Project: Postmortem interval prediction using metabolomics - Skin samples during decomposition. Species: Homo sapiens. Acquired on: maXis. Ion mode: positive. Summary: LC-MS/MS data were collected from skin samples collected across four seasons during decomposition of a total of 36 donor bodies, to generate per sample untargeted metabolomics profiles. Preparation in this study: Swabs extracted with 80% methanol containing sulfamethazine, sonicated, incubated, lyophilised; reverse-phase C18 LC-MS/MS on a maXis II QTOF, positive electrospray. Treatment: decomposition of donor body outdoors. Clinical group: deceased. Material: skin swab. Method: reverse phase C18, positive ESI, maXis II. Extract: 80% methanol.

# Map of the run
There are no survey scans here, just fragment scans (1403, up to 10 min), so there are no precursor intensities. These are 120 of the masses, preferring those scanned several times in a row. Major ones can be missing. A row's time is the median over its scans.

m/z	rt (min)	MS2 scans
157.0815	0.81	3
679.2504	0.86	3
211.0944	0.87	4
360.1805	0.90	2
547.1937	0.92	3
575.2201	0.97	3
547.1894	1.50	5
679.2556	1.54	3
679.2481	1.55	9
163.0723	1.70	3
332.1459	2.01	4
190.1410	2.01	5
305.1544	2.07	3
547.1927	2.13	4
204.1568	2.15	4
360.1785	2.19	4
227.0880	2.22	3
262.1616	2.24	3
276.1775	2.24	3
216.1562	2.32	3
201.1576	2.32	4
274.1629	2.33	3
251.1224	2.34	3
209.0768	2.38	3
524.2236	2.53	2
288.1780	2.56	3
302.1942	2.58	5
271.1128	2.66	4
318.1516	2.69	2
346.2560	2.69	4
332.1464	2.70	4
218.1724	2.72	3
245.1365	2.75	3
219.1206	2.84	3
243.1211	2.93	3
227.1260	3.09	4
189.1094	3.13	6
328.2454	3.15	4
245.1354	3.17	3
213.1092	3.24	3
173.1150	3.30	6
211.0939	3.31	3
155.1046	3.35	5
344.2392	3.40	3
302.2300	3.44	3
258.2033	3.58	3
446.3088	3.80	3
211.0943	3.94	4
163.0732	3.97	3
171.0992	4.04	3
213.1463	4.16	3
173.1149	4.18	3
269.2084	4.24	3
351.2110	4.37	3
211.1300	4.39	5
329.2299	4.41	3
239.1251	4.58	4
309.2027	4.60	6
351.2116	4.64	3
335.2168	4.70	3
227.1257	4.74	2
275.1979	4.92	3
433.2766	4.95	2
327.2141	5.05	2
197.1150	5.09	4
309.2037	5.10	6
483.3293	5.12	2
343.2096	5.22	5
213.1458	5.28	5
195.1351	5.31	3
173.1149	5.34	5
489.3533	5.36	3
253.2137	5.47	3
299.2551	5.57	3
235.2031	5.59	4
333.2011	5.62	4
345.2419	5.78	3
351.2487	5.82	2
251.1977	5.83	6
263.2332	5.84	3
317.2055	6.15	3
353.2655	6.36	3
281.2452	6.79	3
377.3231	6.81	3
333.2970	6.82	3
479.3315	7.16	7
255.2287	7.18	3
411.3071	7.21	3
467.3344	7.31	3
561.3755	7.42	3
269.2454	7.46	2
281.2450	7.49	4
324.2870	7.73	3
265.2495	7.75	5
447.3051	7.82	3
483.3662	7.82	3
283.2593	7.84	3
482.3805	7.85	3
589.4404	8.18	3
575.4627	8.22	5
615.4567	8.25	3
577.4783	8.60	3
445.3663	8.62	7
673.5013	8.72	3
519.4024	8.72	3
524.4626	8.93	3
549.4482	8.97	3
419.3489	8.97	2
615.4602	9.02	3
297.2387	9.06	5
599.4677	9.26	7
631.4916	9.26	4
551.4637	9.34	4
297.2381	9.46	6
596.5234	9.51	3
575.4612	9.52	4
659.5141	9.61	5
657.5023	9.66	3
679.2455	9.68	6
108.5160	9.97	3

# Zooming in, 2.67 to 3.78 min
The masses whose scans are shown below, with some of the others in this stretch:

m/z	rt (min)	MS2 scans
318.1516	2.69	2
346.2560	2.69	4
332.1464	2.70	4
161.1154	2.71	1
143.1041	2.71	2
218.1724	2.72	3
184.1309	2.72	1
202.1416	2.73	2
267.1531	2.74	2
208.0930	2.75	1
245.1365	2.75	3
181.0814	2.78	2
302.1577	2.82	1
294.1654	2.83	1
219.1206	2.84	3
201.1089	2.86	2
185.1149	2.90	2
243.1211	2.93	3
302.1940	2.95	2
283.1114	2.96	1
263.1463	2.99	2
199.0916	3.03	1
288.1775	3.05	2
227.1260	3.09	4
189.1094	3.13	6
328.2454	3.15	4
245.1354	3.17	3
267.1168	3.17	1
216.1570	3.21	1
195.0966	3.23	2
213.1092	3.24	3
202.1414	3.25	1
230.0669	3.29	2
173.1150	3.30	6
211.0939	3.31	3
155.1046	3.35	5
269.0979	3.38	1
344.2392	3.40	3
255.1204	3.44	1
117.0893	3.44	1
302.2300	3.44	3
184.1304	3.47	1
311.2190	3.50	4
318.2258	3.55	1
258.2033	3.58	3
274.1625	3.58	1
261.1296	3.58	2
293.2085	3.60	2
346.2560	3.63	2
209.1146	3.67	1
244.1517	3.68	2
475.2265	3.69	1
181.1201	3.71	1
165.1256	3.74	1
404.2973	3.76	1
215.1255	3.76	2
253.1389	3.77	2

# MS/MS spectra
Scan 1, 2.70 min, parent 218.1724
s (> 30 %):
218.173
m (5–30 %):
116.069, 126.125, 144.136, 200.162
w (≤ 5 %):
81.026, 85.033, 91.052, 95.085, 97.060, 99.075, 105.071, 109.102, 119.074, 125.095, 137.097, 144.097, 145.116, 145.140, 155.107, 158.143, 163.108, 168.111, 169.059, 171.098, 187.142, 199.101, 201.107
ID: The ion is C11H24NO3+. A better scan would help confirm this.

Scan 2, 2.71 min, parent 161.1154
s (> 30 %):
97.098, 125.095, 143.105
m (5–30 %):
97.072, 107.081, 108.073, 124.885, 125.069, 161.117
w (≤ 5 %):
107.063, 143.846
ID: C8H17O3+; most likely C8H16O3 as [M+H]+. No structure assigned.

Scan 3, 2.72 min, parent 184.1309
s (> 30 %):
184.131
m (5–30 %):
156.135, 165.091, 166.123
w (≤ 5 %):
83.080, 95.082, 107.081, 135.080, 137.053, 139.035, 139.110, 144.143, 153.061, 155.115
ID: Tentative composition C10H18NO2+. This ion alone may not settle the call.

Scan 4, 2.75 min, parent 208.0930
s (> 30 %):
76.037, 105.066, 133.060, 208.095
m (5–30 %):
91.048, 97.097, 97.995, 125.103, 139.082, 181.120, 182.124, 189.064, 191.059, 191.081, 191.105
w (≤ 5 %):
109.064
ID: Tentative composition C9H15NNaO3+. A better scan would help confirm this.

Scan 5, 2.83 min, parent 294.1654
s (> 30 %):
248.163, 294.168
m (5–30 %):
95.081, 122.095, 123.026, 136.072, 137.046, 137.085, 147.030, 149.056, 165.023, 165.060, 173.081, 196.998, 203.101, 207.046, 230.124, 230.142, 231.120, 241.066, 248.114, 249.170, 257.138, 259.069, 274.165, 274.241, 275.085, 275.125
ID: Precursor loses CH2O2 to 248.163. Formula candidates: C11H24N3O6+ 0.41.

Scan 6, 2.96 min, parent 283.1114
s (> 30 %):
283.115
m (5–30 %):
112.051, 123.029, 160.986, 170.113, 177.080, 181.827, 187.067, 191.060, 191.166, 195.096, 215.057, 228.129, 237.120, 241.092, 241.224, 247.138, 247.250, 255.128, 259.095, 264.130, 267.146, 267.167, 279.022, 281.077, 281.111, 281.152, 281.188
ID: Tentative composition C12H20NaO6+. This ion alone may not settle the call.

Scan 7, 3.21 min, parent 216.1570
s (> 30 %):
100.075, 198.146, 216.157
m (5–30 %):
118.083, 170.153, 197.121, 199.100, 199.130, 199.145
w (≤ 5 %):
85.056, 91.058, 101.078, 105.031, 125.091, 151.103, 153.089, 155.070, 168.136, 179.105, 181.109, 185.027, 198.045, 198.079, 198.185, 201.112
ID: Tentative composition C11H22NO3+. Estimated probability 0.60.
Annotated peaks:
  100.075 C5H10NO+
  170.153 C10H20NO+
  216.157 C11H22NO3+ (precursor)

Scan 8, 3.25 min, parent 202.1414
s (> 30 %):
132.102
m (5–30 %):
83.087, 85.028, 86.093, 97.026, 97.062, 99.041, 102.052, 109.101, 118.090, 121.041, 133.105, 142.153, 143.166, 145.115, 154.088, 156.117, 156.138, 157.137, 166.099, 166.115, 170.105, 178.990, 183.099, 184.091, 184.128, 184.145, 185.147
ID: Formula candidates: C10H20NO3+ 0.42.

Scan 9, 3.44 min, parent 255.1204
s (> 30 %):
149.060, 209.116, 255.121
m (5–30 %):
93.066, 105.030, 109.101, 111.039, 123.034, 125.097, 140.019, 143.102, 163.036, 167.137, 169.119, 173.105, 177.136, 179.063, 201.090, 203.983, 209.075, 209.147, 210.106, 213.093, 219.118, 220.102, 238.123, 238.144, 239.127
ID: Tentative composition C13H19O5+. A better scan would help confirm this. Estimated probability 0.78.
Annotated peaks:
  109.101 C8H13+
  125.097 C8H13O+
  149.060 C9H9O2+
  201.090 C13H13O2+
  209.116 C12H17O3+
  255.121 C13H19O5+ (precursor)

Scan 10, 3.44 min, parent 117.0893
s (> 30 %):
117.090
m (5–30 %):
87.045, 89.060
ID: C6H13O2+; most likely C6H12O2 as [M+H]+. No structure assigned. Estimated probability 0.86.
Chance of each structure for C6H12O2 [M+H]+:
  Methyl pentanoate, CCCCC(=O)OC 0.23
  Methyl (R)-2-methylbutanoate, CCC(C)C(=O)OC 0.06
  2,2-dimethylbutyric acid, CCC(C)(C)C(=O)O 0.05
  2-Methylvaleric Acid, CCCC(C)C(=O)O 0.04
  CCC(C)CC(=O)O 0.04
  other 0.58
Annotated peaks:
  87.045 C4H7O2+
  89.060 C4H9O2+
  117.090 C6H13O2+ (precursor)

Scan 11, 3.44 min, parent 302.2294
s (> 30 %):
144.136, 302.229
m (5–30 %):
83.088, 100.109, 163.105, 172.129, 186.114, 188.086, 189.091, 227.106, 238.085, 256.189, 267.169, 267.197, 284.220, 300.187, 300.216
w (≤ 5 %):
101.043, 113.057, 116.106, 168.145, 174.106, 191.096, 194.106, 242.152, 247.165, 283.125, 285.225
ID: Tentative composition C16H32NO4+. A better scan would help confirm this.

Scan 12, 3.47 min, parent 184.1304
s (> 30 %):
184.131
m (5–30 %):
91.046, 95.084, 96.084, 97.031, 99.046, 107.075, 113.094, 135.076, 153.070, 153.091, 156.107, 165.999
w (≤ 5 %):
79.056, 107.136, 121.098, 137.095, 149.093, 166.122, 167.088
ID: Precursor loses H2O + NH3 to 149.093.

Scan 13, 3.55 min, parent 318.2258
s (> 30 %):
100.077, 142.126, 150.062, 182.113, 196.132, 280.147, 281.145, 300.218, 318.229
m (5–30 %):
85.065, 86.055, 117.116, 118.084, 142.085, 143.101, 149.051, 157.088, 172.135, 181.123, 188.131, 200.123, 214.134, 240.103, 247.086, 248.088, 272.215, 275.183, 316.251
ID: Precursor loses H2O to 300.218. Fragments with one fitting formula: 100.077 C5H10NO+.

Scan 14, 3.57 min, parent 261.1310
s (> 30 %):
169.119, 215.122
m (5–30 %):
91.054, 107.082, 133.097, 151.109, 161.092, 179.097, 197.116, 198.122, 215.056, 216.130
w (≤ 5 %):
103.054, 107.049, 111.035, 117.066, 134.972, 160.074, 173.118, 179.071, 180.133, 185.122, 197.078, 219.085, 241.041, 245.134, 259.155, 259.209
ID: Tentative composition C12H21O6+. A better scan would help confirm this.

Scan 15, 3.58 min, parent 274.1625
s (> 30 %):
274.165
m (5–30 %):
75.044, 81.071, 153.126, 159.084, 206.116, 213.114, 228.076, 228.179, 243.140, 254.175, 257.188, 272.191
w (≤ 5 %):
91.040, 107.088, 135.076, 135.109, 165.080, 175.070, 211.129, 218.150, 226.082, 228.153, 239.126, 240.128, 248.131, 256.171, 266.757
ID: Precursor loses H2O + NH3 to 239.126. Fragments with one fitting formula: 81.071 C6H9+, 75.044 C3H7O2+.

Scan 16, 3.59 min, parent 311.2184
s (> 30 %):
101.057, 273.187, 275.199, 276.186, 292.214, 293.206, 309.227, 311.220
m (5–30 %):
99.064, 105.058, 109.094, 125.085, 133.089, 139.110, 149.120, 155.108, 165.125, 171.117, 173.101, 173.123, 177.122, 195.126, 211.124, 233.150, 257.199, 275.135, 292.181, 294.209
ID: The ion is C18H31O4+. A better scan would help confirm this. Some main peaks are unassigned, so the spectrum may be mixed.

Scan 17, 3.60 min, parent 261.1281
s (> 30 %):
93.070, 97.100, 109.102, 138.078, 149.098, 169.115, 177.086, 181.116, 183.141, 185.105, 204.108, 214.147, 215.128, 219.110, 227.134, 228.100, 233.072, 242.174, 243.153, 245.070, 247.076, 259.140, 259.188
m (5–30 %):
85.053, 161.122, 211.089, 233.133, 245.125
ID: Precursor loses CO to 233.133. Fragments with one fitting formula: 109.102 C8H13+, 97.100 C7H13+.

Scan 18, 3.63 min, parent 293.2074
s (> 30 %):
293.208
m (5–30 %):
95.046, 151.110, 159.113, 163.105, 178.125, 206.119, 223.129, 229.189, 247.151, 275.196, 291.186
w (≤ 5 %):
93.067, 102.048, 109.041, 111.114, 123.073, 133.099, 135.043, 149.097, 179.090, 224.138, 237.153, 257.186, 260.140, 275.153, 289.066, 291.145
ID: Tentative composition C18H29O3+. A better scan would help confirm this.

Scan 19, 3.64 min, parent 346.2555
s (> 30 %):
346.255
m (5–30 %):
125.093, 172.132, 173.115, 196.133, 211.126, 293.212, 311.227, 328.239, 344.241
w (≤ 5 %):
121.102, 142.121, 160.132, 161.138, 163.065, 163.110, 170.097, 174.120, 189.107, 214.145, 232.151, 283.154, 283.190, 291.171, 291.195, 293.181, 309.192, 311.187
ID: Tentative composition C18H36NO5+. This ion alone may not settle the call.

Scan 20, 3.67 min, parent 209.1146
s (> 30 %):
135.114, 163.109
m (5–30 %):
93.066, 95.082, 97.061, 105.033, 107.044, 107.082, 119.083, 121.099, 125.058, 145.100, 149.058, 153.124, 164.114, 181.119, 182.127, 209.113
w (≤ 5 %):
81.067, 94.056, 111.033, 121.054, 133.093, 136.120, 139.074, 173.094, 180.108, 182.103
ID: The ion is C12H17O3+. A better scan would help confirm this.

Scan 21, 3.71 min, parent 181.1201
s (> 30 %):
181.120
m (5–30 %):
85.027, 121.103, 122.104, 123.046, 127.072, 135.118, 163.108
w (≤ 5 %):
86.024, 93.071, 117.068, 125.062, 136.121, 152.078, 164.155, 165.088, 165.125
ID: Tentative composition C11H17O2+. A better scan would help confirm this.

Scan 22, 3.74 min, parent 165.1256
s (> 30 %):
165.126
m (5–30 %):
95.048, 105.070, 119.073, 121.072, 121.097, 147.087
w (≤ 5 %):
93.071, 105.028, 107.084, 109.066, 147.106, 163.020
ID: Tentative composition C11H17O+.

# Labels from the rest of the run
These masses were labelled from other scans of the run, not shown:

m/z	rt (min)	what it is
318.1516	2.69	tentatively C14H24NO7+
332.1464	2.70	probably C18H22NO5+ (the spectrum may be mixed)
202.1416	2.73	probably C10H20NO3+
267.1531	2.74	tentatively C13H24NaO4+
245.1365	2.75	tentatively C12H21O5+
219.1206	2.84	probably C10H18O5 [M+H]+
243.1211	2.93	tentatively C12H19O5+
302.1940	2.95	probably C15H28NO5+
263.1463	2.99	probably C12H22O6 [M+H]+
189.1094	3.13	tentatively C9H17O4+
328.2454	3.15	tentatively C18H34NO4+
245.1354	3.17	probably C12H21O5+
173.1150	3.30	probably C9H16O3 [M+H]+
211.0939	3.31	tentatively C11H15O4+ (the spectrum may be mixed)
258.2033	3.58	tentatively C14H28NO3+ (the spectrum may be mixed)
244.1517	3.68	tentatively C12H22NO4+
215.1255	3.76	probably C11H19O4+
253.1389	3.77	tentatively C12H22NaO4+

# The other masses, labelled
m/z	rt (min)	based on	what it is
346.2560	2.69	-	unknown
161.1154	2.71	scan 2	probably C8H16O3 [M+H]+
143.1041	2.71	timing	probably [M+H-H2O]+ of the molecule that gives 161.1154 (C8H16O3)
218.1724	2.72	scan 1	probably C11H24NO3+
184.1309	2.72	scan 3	tentatively C10H18NO2+
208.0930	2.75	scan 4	tentatively C9H15NNaO3+
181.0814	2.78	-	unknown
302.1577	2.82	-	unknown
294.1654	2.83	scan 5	unknown
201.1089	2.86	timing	probably [M+H-H2O]+ of the molecule that gives 219.1206 (C10H18O5)
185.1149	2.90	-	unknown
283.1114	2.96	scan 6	tentatively C12H20NaO6+
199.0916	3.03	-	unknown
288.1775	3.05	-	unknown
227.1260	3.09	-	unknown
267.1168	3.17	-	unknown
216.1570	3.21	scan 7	tentatively C11H22NO3+
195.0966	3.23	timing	probably [M+Na]+ of the molecule that gives 173.1150 (C9H16O3)
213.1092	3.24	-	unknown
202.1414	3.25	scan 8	unknown
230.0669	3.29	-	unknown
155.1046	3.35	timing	probably [M+H-H2O]+ of the molecule that gives 173.1150 (C9H16O3)
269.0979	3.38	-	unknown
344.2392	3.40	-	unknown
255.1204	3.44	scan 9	tentatively C13H19O5+
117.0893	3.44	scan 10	probably C6H12O2 [M+H]+
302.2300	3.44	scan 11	tentatively C16H32NO4+
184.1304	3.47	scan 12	unknown
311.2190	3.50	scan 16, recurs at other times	probably C18H31O4+ (the spectrum may be mixed) (perhaps background, or a peak's tail)
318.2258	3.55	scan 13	unknown
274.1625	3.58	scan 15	unknown
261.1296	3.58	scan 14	tentatively C12H21O6+
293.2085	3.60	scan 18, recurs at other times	tentatively C18H29O3+ (perhaps background, or a peak's tail)
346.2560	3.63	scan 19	tentatively C18H36NO5+
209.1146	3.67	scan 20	probably C12H17O3+
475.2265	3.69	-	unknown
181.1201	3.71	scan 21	tentatively C11H17O2+
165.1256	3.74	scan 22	tentatively C11H17O+
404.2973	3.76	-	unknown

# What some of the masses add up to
- At 2.71 min, 2 masses probably come from one molecule, C8H16O3: 161.1154 [M+H]+ and 143.1041 [M+H-H2O]+.
- At 2.84 min, 2 masses probably come from one molecule, C10H18O5: 219.1206 [M+H]+ and 201.1089 [M+H-H2O]+.
- At 3.30 min, 3 masses probably come from one molecule, C9H16O3: 173.1150 [M+H]+, 195.0966 [M+Na]+ and 155.1046 [M+H-H2O]+.